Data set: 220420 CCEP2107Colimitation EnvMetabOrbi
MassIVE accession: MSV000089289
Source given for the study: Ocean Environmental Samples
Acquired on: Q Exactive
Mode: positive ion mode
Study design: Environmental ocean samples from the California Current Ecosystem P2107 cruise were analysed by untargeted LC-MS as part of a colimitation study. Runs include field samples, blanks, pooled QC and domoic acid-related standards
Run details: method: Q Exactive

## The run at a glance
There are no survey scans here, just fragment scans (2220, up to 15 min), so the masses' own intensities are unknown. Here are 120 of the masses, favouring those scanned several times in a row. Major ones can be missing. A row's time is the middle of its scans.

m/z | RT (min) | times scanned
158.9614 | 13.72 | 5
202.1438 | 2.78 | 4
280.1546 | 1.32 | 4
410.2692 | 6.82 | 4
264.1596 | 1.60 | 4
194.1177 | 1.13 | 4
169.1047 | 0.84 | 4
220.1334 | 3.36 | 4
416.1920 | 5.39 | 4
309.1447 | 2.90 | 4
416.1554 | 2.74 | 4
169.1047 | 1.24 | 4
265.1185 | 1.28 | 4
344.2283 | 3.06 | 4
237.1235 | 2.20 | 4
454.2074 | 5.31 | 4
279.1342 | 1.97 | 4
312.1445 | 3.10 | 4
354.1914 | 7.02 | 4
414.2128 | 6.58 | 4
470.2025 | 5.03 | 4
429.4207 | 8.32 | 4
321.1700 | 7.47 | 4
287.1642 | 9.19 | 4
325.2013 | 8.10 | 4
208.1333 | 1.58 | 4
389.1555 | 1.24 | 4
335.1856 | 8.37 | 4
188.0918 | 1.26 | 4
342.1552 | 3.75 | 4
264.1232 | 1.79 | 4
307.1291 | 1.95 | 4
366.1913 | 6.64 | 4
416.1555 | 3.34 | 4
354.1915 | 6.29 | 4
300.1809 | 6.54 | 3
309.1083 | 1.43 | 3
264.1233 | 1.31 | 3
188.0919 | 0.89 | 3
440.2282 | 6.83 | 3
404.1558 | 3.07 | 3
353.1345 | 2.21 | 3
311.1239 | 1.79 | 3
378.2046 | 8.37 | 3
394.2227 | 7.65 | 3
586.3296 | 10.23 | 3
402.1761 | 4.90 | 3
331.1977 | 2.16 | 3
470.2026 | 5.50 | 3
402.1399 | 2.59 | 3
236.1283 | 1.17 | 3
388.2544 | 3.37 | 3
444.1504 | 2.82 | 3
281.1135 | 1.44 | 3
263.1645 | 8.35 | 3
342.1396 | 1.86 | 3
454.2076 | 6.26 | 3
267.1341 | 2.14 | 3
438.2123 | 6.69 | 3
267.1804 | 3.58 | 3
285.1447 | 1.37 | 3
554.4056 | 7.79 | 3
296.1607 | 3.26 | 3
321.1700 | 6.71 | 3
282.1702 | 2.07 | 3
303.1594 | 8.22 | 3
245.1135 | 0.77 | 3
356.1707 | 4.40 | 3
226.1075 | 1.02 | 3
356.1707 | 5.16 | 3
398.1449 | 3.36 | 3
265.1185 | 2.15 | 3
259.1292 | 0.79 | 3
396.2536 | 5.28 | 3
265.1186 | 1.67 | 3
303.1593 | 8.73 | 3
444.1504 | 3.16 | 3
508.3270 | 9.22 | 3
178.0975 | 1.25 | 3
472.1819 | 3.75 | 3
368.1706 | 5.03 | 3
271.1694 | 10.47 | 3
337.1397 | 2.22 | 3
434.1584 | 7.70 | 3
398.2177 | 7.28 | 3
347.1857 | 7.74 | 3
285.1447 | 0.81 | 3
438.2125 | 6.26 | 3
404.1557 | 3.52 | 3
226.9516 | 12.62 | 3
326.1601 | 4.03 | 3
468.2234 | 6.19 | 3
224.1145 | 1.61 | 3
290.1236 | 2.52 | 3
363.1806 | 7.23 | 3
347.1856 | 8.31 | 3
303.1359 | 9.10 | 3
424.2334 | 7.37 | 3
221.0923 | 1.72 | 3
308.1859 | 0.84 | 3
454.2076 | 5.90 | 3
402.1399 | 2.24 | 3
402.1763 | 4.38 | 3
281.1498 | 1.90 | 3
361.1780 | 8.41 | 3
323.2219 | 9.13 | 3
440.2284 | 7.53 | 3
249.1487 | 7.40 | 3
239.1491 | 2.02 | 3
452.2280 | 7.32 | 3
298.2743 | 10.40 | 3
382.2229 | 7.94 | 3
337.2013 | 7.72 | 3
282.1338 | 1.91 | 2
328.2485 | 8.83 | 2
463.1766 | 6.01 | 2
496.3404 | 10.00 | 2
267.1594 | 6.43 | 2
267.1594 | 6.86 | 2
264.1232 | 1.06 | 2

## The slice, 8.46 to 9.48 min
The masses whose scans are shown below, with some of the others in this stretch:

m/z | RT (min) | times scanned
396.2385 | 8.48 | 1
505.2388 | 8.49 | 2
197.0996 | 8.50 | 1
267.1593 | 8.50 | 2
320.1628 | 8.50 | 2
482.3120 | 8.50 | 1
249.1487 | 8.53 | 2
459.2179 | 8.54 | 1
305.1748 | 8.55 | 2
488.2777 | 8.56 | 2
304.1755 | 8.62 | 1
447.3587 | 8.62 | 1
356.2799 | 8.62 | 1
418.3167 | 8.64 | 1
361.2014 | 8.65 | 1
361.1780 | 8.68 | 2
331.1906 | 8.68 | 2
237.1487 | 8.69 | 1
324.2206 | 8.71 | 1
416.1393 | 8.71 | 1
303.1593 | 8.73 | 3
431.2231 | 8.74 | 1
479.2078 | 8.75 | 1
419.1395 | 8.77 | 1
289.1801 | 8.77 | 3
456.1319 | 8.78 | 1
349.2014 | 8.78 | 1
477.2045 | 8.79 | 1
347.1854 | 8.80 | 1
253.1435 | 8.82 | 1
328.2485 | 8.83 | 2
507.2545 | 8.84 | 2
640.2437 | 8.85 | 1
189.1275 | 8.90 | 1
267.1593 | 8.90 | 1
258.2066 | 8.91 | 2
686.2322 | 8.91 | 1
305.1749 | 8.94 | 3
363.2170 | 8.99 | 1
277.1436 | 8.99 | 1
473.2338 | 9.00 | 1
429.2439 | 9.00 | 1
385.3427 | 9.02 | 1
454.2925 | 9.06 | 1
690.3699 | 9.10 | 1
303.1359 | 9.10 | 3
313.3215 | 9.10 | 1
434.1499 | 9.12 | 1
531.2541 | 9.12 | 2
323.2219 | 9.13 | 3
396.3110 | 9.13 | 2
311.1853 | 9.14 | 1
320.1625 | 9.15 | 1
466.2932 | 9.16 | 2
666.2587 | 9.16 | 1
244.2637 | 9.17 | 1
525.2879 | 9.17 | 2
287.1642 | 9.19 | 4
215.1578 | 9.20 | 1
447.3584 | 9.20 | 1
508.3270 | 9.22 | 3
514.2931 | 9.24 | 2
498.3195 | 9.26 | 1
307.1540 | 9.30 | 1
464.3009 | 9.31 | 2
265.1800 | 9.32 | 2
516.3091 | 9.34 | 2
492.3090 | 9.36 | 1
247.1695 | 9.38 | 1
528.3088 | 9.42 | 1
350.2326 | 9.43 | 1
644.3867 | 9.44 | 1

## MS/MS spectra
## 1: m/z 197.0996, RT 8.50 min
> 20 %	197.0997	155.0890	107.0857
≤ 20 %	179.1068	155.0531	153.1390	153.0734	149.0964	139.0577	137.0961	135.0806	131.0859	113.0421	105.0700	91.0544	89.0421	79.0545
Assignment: The ion is C11H17OS+.
Peak formulas, by exact mass: 197.0997 precursor; 155.0890 C9H15S+ loss of C2H2O; 155.0531 C8H11OS+ loss of C3H6; 153.0734 C9H13S+ loss of C2H4O; 149.0964 C10H13O+ loss of CH4S; 113.0421 C6H9S+ loss of C5H8O; 107.0857 C8H11+ loss of C3H6OS; 89.0421 C4H9S+; 79.0545 C6H7+

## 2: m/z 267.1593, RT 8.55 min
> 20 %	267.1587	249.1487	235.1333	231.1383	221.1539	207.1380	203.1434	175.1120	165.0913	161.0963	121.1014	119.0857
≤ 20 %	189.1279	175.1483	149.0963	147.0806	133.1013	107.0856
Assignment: Level 3: related to the [M+H]+ ion of Psilostachyin B, C=C1C(=O)OC2C1CCC(C)=C1CCC(=O)OC12C, with +H4 (+4.0313 Da). Formula C15H22O4, [M+H]+. Treat the relationship as a lead only.
Peak formulas, by exact mass: 267.1587 precursor; 249.1487 C15H21O3+ loss of H2O; 235.1333 C14H19O3+ loss of CH4O; 231.1383 C15H19O2+ loss of 2 H2O; 221.1539 C14H21O2+ loss of CH2O2; 207.1380 C13H19O2+ loss of C2H4O2; 203.1434 C14H19O+ loss of CH2O2 + H2O; 189.1279 C13H17O+ loss of C2H6O3; 175.1483 C13H19+ loss of C2H4O4; 175.1120 C12H15O+ loss of C3H8O3; 165.0913 C10H13O2+; 161.0963 C11H13O+; 149.0963 C10H13O+; 147.0806 C10H11O+; 133.1013 C10H13+; 121.1014 C9H13+; 119.0857 C9H11+; 107.0856 C8H11+

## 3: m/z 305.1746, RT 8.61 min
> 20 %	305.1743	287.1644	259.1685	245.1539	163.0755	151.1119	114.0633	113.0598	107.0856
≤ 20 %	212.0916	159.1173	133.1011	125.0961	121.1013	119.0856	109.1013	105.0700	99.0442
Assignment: The ion is C18H25O4+.
Peak formulas, by exact mass: 305.1743 precursor; 287.1644 C18H23O3+ loss of H2O; 245.1539 C16H21O2+ loss of C2H4O2; 163.0755 C10H11O2+; 159.1173 C12H15+; 151.1119 C10H15O+; 133.1011 C10H13+; 125.0961 C8H13O+; 121.1013 C9H13+; 119.0856 C9H11+; 113.0598 C6H9O2+; 109.1013 C8H13+; 107.0856 C8H11+; 105.0700 C8H9+; 99.0442 C5H7O2+

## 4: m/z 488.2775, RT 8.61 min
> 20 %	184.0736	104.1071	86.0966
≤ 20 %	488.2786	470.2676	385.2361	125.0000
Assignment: LPC 16:4, C24H42NO7P, [M+H]+; lysophosphatidylcholine by its class-specific fragments.
Peak formulas, by exact mass: 488.2786 precursor; 470.2676 C24H41NO6P+ loss of H2O; 184.0736 C5H15NO4P+; 125.0000 C2H6O4P+; 104.1071 C5H14NO+; 86.0966 C5H12N+

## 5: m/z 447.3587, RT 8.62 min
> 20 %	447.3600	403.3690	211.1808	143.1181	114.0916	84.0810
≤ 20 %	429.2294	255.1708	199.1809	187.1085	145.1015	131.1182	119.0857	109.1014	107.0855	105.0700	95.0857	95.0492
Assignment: The ion is C27H47N2O3+.
Peak formulas, by exact mass: 447.3600 precursor; 403.3690 C26H47N2O+ loss of CO2; 255.1708 C13H23N2O3+; 211.1808 C12H23N2O+; 199.1809 C11H23N2O+; 187.1085 C8H15N2O3+; 145.1015 C11H13+; 143.1181 C7H15N2O+; 131.1182 C6H15N2O+; 114.0916 C6H12NO+; 109.1014 C8H13+; 95.0857 C7H11+; 84.0810 C5H10N+

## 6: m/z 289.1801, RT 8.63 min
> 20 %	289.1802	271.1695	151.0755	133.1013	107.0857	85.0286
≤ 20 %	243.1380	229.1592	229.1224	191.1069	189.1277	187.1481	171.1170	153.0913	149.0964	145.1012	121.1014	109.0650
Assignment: The ion is C18H25O3+.
Peak formulas, by exact mass: 289.1802 precursor; 271.1695 C18H23O2+ loss of H2O; 243.1380 C16H19O2+ loss of C2H6O; 229.1592 C16H21O+ loss of C2H4O2; 229.1224 C15H17O2+ loss of C3H8O; 191.1069 C12H15O2+ loss of C6H10O; 189.1277 C13H17O+; 187.1481 C14H19+; 171.1170 C13H15+; 153.0913 C9H13O2+; 151.0755 C9H11O2+; 149.0964 C10H13O+; 145.1012 C11H13+; 133.1013 C10H13+; 121.1014 C9H13+; 109.0650 C7H9O+; 107.0857 C8H11+; 85.0286 C4H5O2+

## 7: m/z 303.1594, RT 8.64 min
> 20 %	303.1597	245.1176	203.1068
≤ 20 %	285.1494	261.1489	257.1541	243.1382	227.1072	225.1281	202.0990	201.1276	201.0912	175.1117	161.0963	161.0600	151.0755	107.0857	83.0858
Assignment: The ion is C18H23O4+.
Peak formulas, by exact mass: 303.1597 precursor; 285.1494 C18H21O3+ loss of H2O; 261.1489 C16H21O3+ loss of C2H2O; 257.1541 C17H21O2+ loss of CH2O2; 245.1176 C15H17O3+ loss of C3H6O; 243.1382 C16H19O2+ loss of C2H4O2; 227.1072 C15H15O2+ loss of C3H8O2; 225.1281 C16H17O+ loss of C2H6O3; 203.1068 C13H15O2+; 202.0990 C13H14O2+•; 201.1276 C14H17O+; 201.0912 C13H13O2+; 175.1117 C12H15O+; 161.0963 C11H13O+; 161.0600 C10H9O2+; 151.0755 C9H11O2+; 107.0857 C8H11+; 83.0858 C6H11+

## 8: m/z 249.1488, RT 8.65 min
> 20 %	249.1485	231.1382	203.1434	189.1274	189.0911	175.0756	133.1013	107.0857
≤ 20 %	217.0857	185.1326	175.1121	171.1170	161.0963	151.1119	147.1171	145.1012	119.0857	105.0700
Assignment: Appears at about the same time as scan 2, and the two masses fit one molecule, C15H22O4, as [M+H]+ there and [M+H-H2O]+ here. The ion is then C15H21O3+.
Peak formulas, by exact mass: 249.1485 precursor; 231.1382 C15H19O2+ loss of H2O; 203.1434 C14H19O+ loss of CH2O2; 189.1274 C13H17O+ loss of C2H4O2; 189.0911 C12H13O2+ loss of C3H8O; 185.1326 C14H17+ loss of CH2O2 + H2O; 175.1121 C12H15O+ loss of C3H6O2; 175.0756 C11H11O2+ loss of C4H10O; 171.1170 C13H15+ loss of C2H6O3; 161.0963 C11H13O+ loss of C4H8O2; 151.1119 C10H15O+ loss of C5H6O2; 147.1171 C11H15+; 145.1012 C11H13+; 133.1013 C10H13+; 119.0857 C9H11+; 107.0857 C8H11+; 105.0700 C8H9+

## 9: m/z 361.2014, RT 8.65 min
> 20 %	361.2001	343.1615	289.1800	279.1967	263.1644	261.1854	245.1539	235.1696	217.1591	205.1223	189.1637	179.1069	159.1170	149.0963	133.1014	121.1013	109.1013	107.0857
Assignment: The ion is C21H29O5+.
Peak formulas, by exact mass: 361.2001 precursor; 289.1800 C18H25O3+ loss of C3H4O2; 279.1967 C17H27O3+ loss of C4H2O2; 263.1644 C16H23O3+ loss of C5H6O2; 261.1854 C17H25O2+; 245.1539 C16H21O2+; 235.1696 C15H23O2+; 217.1591 C15H21O+; 205.1223 C13H17O2+; 189.1637 C14H21+; 179.1069 C11H15O2+; 159.1170 C12H15+; 149.0963 C10H13O+; 133.1014 C10H13+; 121.1013 C9H13+; 109.1013 C8H13+; 107.0857 C8H11+

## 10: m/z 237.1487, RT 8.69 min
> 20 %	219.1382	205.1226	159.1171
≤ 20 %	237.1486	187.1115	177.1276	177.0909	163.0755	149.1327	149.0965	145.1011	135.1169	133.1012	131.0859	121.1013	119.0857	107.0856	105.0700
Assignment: The ion is C14H21O3+.
Peak formulas, by exact mass: 237.1486 precursor; 219.1382 C14H19O2+ loss of H2O; 205.1226 C13H17O2+ loss of CH4O; 177.1276 C12H17O+ loss of C2H4O2; 177.0909 C11H13O2+ loss of C3H8O; 159.1171 C12H15+ loss of C2H6O3; 133.1012 C10H13+; 121.1013 C9H13+; 107.0856 C8H11+

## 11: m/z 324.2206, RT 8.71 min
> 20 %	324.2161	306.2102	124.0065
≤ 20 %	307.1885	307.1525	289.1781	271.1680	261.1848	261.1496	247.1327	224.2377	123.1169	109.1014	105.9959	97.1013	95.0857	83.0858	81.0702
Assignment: C15H34NO4S+; most likely C15H33NO4S as [M+H]+. No structure assigned. Class: Organic sulfonic acids and derivatives.
Possible structures for C15H33NO4S [M+H]+ (probability): CCCCCCCCCCCCC(O)C(N)CS(=O)(=O)O (in silico) 13%; CC(C)CCCCCCCCCC(O)C(N)CS(=O)(=O)O (in silico) 3%; other 84%
Peak formulas, by exact mass: 306.2102 C15H32NO3S+ loss of H2O; 224.2377 C15H30N+; 124.0065 C2H6NO3S+; 123.1169 C9H15+; 109.1014 C8H13+; 105.9959 C2H4NO2S+; 95.0857 C7H11+; 83.0858 C6H11+; 81.0702 C6H9+

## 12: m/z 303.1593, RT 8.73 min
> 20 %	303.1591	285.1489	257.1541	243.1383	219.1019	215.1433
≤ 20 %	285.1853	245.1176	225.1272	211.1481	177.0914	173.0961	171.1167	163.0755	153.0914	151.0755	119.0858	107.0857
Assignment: The ion is C18H23O4+.
Peak formulas, by exact mass: 303.1591 precursor; 285.1489 C18H21O3+ loss of H2O; 257.1541 C17H21O2+ loss of CH2O2; 245.1176 C15H17O3+ loss of C3H6O; 243.1383 C16H19O2+ loss of C2H4O2; 225.1272 C16H17O+ loss of C2H6O3; 219.1019 C13H15O3+ loss of C5H8O; 215.1433 C15H19O+ loss of C3H4O3; 211.1481 C16H19+ loss of C2H4O4; 177.0914 C11H13O2+; 173.0961 C12H13O+; 171.1167 C13H15+; 163.0755 C10H11O2+; 153.0914 C9H13O2+; 151.0755 C9H11O2+; 119.0858 C9H11+; 107.0857 C8H11+

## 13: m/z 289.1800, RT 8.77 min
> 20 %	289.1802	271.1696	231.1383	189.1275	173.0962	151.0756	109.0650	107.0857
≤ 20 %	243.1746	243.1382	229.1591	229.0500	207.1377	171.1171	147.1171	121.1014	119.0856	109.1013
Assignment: The ion is C18H25O3+.
Peak formulas, by exact mass: 289.1802 precursor; 271.1696 C18H23O2+ loss of H2O; 243.1746 C17H23O+ loss of CH2O2; 243.1382 C16H19O2+ loss of C2H6O; 231.1383 C15H19O2+ loss of C3H6O; 229.1591 C16H21O+ loss of C2H4O2; 207.1377 C13H19O2+ loss of C5H6O; 189.1275 C13H17O+; 173.0962 C12H13O+; 171.1171 C13H15+; 151.0756 C9H11O2+; 147.1171 C11H15+; 121.1014 C9H13+; 119.0856 C9H11+; 109.1013 C8H13+; 109.0650 C7H9O+; 107.0857 C8H11+

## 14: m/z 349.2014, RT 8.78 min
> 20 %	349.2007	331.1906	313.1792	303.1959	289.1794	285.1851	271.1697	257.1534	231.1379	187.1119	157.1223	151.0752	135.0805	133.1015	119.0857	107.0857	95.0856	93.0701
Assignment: The ion is C20H29O5+.
Peak formulas, by exact mass: 349.2007 precursor; 331.1906 C20H27O4+ loss of H2O; 313.1792 C20H25O3+ loss of 2 H2O; 303.1959 C19H27O3+ loss of CH2O2; 289.1794 C18H25O3+ loss of C2H4O2; 285.1851 C19H25O2+ loss of CH2O2 + H2O; 271.1697 C18H23O2+ loss of C2H6O3; 257.1534 C17H21O2+ loss of C3H8O3; 231.1379 C15H19O2+; 187.1119 C13H15O+; 157.1223 C9H17O2+; 151.0752 C9H11O2+; 135.0805 C9H11O+; 133.1015 C10H13+; 119.0857 C9H11+; 107.0857 C8H11+; 95.0856 C7H11+; 93.0701 C7H9+

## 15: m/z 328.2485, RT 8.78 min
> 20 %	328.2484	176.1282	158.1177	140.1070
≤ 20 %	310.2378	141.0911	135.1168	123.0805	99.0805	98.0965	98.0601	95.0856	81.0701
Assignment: [M+H]+ of C18H33NO4; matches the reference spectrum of N1C(=O)CCCCCCCC(C)OC(=O)CC(O)C1CC(C)C.
Peak formulas, by exact mass: 328.2484 precursor; 310.2378 C18H32NO3+ loss of H2O; 176.1282 C8H18NO3+; 158.1177 C8H16NO2+; 140.1070 C8H14NO+; 135.1168 C10H15+; 123.0805 C8H11O+

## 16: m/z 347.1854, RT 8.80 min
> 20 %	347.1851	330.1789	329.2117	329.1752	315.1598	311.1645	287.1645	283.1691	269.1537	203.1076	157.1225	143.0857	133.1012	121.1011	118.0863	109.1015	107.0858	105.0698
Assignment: The ion is C20H27O5+.
Peak formulas, by exact mass: 347.1851 precursor; 329.1752 C20H25O4+ loss of H2O; 315.1598 C19H23O4+ loss of CH4O; 311.1645 C20H23O3+ loss of 2 H2O; 287.1645 C18H23O3+ loss of C2H4O2; 283.1691 C19H23O2+ loss of CH2O2 + H2O; 269.1537 C18H21O2+ loss of C2H6O3; 203.1076 C13H15O2+; 157.1225 C9H17O2+; 143.0857 C11H11+; 133.1012 C10H13+; 121.1011 C9H13+; 109.1015 C8H13+; 107.0858 C8H11+; 105.0698 C8H9+

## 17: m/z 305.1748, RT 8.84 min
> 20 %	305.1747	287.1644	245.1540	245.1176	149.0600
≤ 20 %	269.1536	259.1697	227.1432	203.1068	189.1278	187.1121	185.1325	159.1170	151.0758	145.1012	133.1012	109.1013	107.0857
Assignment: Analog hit: parthenolide | C=C1C(=O)OC2C1CCC(C)=CCCC1(C)OC21 | [M+H]+ | delta +56.0262 | +C3H4O. Formula C18H24O4, [M+H]+. The formula is firmer than the structure.
Peak formulas, by exact mass: 305.1747 precursor; 287.1644 C18H23O3+ loss of H2O; 269.1536 C18H21O2+ loss of 2 H2O; 259.1697 C17H23O2+ loss of CH2O2; 245.1540 C16H21O2+ loss of C2H4O2; 245.1176 C15H17O3+ loss of C3H8O; 227.1432 C16H19O+ loss of C2H6O3; 203.1068 C13H15O2+; 189.1278 C13H17O+; 187.1121 C13H15O+; 185.1325 C14H17+; 159.1170 C12H15+; 151.0758 C9H11O2+; 145.1012 C11H13+; 133.1012 C10H13+; 109.1013 C8H13+; 107.0857 C8H11+

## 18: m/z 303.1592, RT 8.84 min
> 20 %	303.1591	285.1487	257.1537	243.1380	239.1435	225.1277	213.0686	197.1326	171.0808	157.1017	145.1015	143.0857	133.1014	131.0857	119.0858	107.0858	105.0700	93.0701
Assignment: The ion is C18H23O4+.
Peak formulas, by exact mass: 303.1591 precursor; 285.1487 C18H21O3+ loss of H2O; 257.1537 C17H21O2+ loss of CH2O2; 243.1380 C16H19O2+ loss of C2H4O2; 239.1435 C17H19O+ loss of CH2O2 + H2O; 225.1277 C16H17O+ loss of C2H6O3; 197.1326 C15H17+; 171.0808 C12H11O+; 157.1017 C12H13+; 145.1015 C11H13+; 143.0857 C11H11+; 133.1014 C10H13+; 131.0857 C10H11+; 119.0858 C9H11+; 107.0858 C8H11+; 105.0700 C8H9+; 93.0701 C7H9+

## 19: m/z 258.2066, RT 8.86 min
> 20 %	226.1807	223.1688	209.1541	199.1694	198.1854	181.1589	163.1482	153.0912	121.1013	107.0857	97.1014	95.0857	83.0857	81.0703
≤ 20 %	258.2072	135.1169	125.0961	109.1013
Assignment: The ion is C14H28NO3+.
Peak formulas, by exact mass: 258.2072 precursor; 226.1807 C13H24NO2+ loss of CH4O; 223.1688 C14H23O2+ loss of H2O + NH3; 209.1541 C13H21O2+; 199.1694 C12H23O2+ loss of C2H5NO; 198.1854 C12H24NO+ loss of C2H4O2; 181.1589 C12H21O+ loss of C2H7NO2; 163.1482 C12H19+; 135.1169 C10H15+; 125.0961 C8H13O+; 121.1013 C9H13+; 109.1013 C8H13+; 107.0857 C8H11+; 97.1014 C7H13+; 95.0857 C7H11+; 83.0857 C6H11+; 81.0703 C6H9+

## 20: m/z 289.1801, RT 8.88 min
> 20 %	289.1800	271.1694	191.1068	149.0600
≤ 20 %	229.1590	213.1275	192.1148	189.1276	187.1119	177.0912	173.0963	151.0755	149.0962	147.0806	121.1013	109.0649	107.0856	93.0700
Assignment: The ion is C18H25O3+.
Peak formulas, by exact mass: 289.1800 precursor; 271.1694 C18H23O2+ loss of H2O; 229.1590 C16H21O+ loss of C2H4O2; 213.1275 C15H17O+ loss of C3H8O2; 191.1068 C12H15O2+ loss of C6H10O; 189.1276 C13H17O+; 187.1119 C13H15O+; 177.0912 C11H13O2+; 173.0963 C12H13O+; 151.0755 C9H11O2+; 149.0962 C10H13O+; 149.0600 C9H9O2+; 147.0806 C10H11O+; 121.1013 C9H13+; 109.0649 C7H9O+; 107.0856 C8H11+; 93.0700 C7H9+

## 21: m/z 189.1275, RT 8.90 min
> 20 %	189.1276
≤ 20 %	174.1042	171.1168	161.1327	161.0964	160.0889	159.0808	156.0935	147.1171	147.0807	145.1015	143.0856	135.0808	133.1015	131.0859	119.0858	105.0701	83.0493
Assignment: The ion is C13H17O+.
Peak formulas, by exact mass: 189.1276 precursor; 174.1042 C12H14O+•; 171.1168 C13H15+ loss of H2O; 161.1327 C12H17+ loss of CO; 161.0964 C11H13O+ loss of C2H4; 160.0889 C11H12O+•; 159.0808 C11H11O+ loss of C2H6; 156.0935 C12H12+•; 147.1171 C11H15+ loss of C2H2O; 147.0807 C10H11O+ loss of C3H6; 145.1015 C11H13+ loss of C2H4O; 143.0856 C11H11+ loss of C2H6O; 135.0808 C9H11O+ loss of C4H6; 133.1015 C10H13+ loss of C3H4O; 131.0859 C10H11+ loss of C3H6O; 119.0858 C9H11+ loss of C4H6O; 105.0701 C8H9+ loss of C5H8O; 83.0493 C5H7O+

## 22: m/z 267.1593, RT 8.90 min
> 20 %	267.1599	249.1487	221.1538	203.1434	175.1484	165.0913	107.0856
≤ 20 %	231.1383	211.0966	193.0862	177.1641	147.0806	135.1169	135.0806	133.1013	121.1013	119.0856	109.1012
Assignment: The ion is C15H23O4+. Class: Prenol lipids.
Peak formulas, by exact mass: 267.1599 precursor; 249.1487 C15H21O3+ loss of H2O; 231.1383 C15H19O2+ loss of 2 H2O; 221.1538 C14H21O2+ loss of CH2O2; 211.0966 C11H15O4+ loss of C4H8; 203.1434 C14H19O+ loss of CH2O2 + H2O; 193.0862 C11H13O3+ loss of C4H10O; 177.1641 C13H21+ loss of C2H2O4; 175.1484 C13H19+ loss of C2H4O4; 165.0913 C10H13O2+; 147.0806 C10H11O+; 135.1169 C10H15+; 135.0806 C9H11O+; 133.1013 C10H13+; 121.1013 C9H13+; 119.0856 C9H11+; 109.1012 C8H13+; 107.0856 C8H11+

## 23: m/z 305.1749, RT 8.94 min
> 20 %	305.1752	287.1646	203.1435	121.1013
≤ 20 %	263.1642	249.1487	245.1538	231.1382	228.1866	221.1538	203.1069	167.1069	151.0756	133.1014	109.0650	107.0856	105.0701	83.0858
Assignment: The ion is C18H25O4+.
Peak formulas, by exact mass: 305.1752 precursor; 287.1646 C18H23O3+ loss of H2O; 263.1642 C16H23O3+ loss of C2H2O; 249.1487 C15H21O3+ loss of C3H4O; 245.1538 C16H21O2+ loss of C2H4O2; 231.1382 C15H19O2+ loss of C3H6O2; 221.1538 C14H21O2+ loss of C4H4O2; 203.1435 C14H19O+; 203.1069 C13H15O2+; 167.1069 C10H15O2+; 151.0756 C9H11O2+; 133.1014 C10H13+; 121.1013 C9H13+; 109.0650 C7H9O+; 107.0856 C8H11+; 105.0701 C8H9+; 83.0858 C6H11+

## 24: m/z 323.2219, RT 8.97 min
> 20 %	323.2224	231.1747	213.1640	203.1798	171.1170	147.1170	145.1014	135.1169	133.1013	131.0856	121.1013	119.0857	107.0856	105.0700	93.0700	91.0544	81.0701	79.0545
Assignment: The ion is C19H31O4+.
Peak formulas, by exact mass: 323.2224 precursor; 231.1747 C16H23O+ loss of C3H8O3; 213.1640 C16H21+; 203.1798 C15H23+; 171.1170 C13H15+; 147.1170 C11H15+; 145.1014 C11H13+; 135.1169 C10H15+; 133.1013 C10H13+; 131.0856 C10H11+; 121.1013 C9H13+; 119.0857 C9H11+; 107.0856 C8H11+; 105.0700 C8H9+; 93.0700 C7H9+; 91.0544 C7H7+; 81.0701 C6H9+; 79.0545 C6H7+

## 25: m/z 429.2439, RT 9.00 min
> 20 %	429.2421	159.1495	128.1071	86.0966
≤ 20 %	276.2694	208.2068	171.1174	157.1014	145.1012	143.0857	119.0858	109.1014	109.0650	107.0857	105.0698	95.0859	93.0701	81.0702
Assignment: Candidate ion formulas, none certain: C17H37N2O10+, score 0.23. Low-mass fragments fit 171.1174 C13H15+, 159.1495 C8H19N2O+, 157.1014 C12H13+, 145.1012 C11H13+, 143.0857 C11H11+, 128.1071 C7H14NO+, 119.0858 C9H11+, 109.1014 C8H13+, 109.0650 C7H9O+, 107.0857 C8H11+, 105.0698 C8H9+, 95.0859 C7H11+, 93.0701 C7H9+, 86.0966 C5H12N+, 81.0702 C6H9+. Possible markers: 86.0966 (leucine or isoleucine immonium).

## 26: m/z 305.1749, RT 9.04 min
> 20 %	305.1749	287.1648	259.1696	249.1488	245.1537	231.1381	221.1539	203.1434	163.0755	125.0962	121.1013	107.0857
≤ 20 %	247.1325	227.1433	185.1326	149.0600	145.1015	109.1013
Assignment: The ion is C18H25O4+.
Peak formulas, by exact mass: 305.1749 precursor; 287.1648 C18H23O3+ loss of H2O; 259.1696 C17H23O2+ loss of CH2O2; 249.1488 C15H21O3+ loss of C3H4O; 247.1325 C15H19O3+ loss of C3H6O; 245.1537 C16H21O2+ loss of C2H4O2; 231.1381 C15H19O2+ loss of C3H6O2; 227.1433 C16H19O+ loss of C2H6O3; 221.1539 C14H21O2+ loss of C4H4O2; 203.1434 C14H19O+; 185.1326 C14H17+; 163.0755 C10H11O2+; 149.0600 C9H9O2+; 145.1015 C11H13+; 125.0962 C8H13O+; 121.1013 C9H13+; 109.1013 C8H13+; 107.0857 C8H11+

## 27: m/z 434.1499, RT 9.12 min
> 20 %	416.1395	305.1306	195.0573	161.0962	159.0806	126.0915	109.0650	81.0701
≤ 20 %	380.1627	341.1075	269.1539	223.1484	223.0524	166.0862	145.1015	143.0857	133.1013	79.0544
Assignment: C20H30Cl2NO5+; most likely C20H29Cl2NO5 as [M+H]+. No structure assigned.
Peak formulas, by exact mass: 416.1395 C20H28Cl2NO4+ loss of H2O; 380.1627 C20H27ClNO4+; 341.1075 C18H23Cl2O2+ loss of C2H7NO3; 305.1306 C18H22ClO2+; 269.1539 C18H21O2+; 223.1484 C17H19+; 223.0524 C12H12ClO2+; 195.0573 C11H12ClO+; 166.0862 C9H12NO2+; 161.0962 C11H13O+; 159.0806 C11H11O+; 145.1015 C11H13+; 143.0857 C11H11+; 133.1013 C10H13+; 126.0915 C7H12NO+; 109.0650 C7H9O+; 81.0701 C6H9+; 79.0544 C6H7+

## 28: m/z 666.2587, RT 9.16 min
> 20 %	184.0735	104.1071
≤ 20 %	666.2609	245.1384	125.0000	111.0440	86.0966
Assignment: Candidate ion formulas, none certain: C26H45NNaO17+, score 0.30; C28H44NO17+, score 0.13. Low-mass fragments fit 104.1071 C5H14NO+, 86.0966 C5H12N+. Possible markers: 104.1071 (choline).

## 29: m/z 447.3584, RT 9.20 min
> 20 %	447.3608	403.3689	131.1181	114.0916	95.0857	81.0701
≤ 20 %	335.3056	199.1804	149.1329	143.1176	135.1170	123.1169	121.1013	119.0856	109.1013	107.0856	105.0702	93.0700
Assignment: C27H47N2O3+; most likely C27H46N2O3 as [M+H]+. No structure assigned.
Peak formulas, by exact mass: 447.3608 precursor; 403.3689 C26H47N2O+ loss of CO2; 335.3056 C21H39N2O+; 199.1804 C11H23N2O+; 149.1329 C11H17+; 143.1176 C7H15N2O+; 135.1170 C10H15+; 131.1181 C6H15N2O+; 123.1169 C9H15+; 121.1013 C9H13+; 119.0856 C9H11+; 114.0916 C6H12NO+; 109.1013 C8H13+; 107.0856 C8H11+; 105.0702 C8H9+; 95.0857 C7H11+; 93.0700 C7H9+; 81.0701 C6H9+

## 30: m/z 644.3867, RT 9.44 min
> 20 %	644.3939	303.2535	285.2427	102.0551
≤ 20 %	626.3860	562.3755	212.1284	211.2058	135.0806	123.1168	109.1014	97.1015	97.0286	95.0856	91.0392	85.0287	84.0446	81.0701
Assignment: The ion is C29H58NO14+.
Peak formulas, by exact mass: 303.2535 C17H35O4+; 285.2427 C17H33O3+; 212.1284 C11H18NO3+; 211.2058 C14H27O+; 135.0806 C9H11O+; 123.1168 C9H15+; 109.1014 C8H13+; 97.1015 C7H13+; 97.0286 C5H5O2+; 95.0856 C7H11+; 91.0392 C3H7O3+; 85.0287 C4H5O2+; 81.0701 C6H9+

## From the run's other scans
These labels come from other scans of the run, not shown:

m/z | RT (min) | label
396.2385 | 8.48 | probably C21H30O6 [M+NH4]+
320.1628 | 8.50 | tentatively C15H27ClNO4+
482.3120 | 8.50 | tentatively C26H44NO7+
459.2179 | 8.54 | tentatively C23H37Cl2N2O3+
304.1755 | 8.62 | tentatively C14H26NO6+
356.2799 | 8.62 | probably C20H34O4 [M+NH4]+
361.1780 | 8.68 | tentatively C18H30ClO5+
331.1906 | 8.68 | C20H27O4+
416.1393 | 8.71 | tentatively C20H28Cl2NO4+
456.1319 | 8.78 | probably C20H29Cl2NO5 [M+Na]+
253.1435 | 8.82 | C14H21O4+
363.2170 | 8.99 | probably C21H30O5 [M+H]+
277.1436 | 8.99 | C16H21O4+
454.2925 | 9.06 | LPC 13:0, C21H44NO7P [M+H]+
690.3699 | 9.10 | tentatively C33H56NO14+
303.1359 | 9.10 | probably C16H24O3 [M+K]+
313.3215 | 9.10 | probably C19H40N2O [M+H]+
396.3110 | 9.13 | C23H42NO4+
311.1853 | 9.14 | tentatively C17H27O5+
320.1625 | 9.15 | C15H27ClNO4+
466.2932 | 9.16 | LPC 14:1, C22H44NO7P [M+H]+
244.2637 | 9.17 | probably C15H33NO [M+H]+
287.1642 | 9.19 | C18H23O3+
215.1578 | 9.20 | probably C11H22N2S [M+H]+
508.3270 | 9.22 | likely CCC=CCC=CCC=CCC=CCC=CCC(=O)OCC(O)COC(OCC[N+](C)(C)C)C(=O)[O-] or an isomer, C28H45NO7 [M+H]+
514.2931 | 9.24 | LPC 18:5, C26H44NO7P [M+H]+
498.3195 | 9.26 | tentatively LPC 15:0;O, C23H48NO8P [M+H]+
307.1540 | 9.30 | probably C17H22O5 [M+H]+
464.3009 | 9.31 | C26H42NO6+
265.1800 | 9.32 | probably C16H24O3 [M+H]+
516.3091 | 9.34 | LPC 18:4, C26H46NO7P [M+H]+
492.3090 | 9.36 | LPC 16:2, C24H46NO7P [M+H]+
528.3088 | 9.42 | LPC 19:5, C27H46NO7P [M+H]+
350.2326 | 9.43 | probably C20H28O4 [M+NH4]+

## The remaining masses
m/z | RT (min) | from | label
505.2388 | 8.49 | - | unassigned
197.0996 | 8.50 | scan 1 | C11H17OS+
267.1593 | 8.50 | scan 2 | probably C15H22O4 [M+H]+
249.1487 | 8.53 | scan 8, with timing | probably [M+H-H2O]+ of the molecule that gives 267.1593 (C15H22O4)
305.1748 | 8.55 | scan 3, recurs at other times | C18H25O4+ (perhaps background, or a peak's tail)
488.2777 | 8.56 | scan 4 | LPC 16:4, C24H42NO7P [M+H]+
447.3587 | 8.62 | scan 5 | C27H47N2O3+
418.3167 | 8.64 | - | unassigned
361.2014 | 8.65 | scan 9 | C21H29O5+
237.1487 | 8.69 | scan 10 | C14H21O3+
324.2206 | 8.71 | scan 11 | probably C15H33NO4S [M+H]+
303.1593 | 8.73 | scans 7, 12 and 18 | C18H23O4+
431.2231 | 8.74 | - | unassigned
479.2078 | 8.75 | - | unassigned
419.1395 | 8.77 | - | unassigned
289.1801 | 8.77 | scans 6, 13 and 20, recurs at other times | C18H25O3+ (perhaps background, or a peak's tail)
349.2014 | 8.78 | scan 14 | C20H29O5+
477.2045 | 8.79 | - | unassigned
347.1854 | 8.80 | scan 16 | C20H27O5+
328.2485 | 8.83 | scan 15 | putatively CC(C)CC1NC(=O)CCCCCCCC(C)OC(=O)CC1O, C18H33NO4 [M+H]+
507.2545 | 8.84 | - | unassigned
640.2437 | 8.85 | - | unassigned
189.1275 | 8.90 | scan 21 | C13H17O+
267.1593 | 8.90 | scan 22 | C15H23O4+
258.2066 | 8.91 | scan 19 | C14H28NO3+
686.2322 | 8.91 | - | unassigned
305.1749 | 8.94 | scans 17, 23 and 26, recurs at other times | probably C18H24O4 [M+H]+ (perhaps background, or a peak's tail)
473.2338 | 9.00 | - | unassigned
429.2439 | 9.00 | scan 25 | unassigned
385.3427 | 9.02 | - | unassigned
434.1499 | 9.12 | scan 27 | probably C20H29Cl2NO5 [M+H]+
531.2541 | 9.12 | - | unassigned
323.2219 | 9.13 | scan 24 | C19H31O4+
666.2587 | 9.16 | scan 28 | unassigned
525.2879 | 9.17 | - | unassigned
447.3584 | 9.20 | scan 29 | probably C27H46N2O3 [M+H]+
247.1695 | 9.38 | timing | probably [M+H-H2O]+ of the molecule that gives 265.1800 (C16H24O3)
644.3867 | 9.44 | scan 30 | C29H58NO14+

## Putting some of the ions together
- At 8.50 min, 2 masses probably come from one molecule, C15H22O4: 267.1593 [M+H]+ and 249.1487 [M+H-H2O]+.
- At 9.32 min, 2 masses probably come from one molecule, C16H24O3: 265.1800 [M+H]+ and 247.1695 [M+H-H2O]+.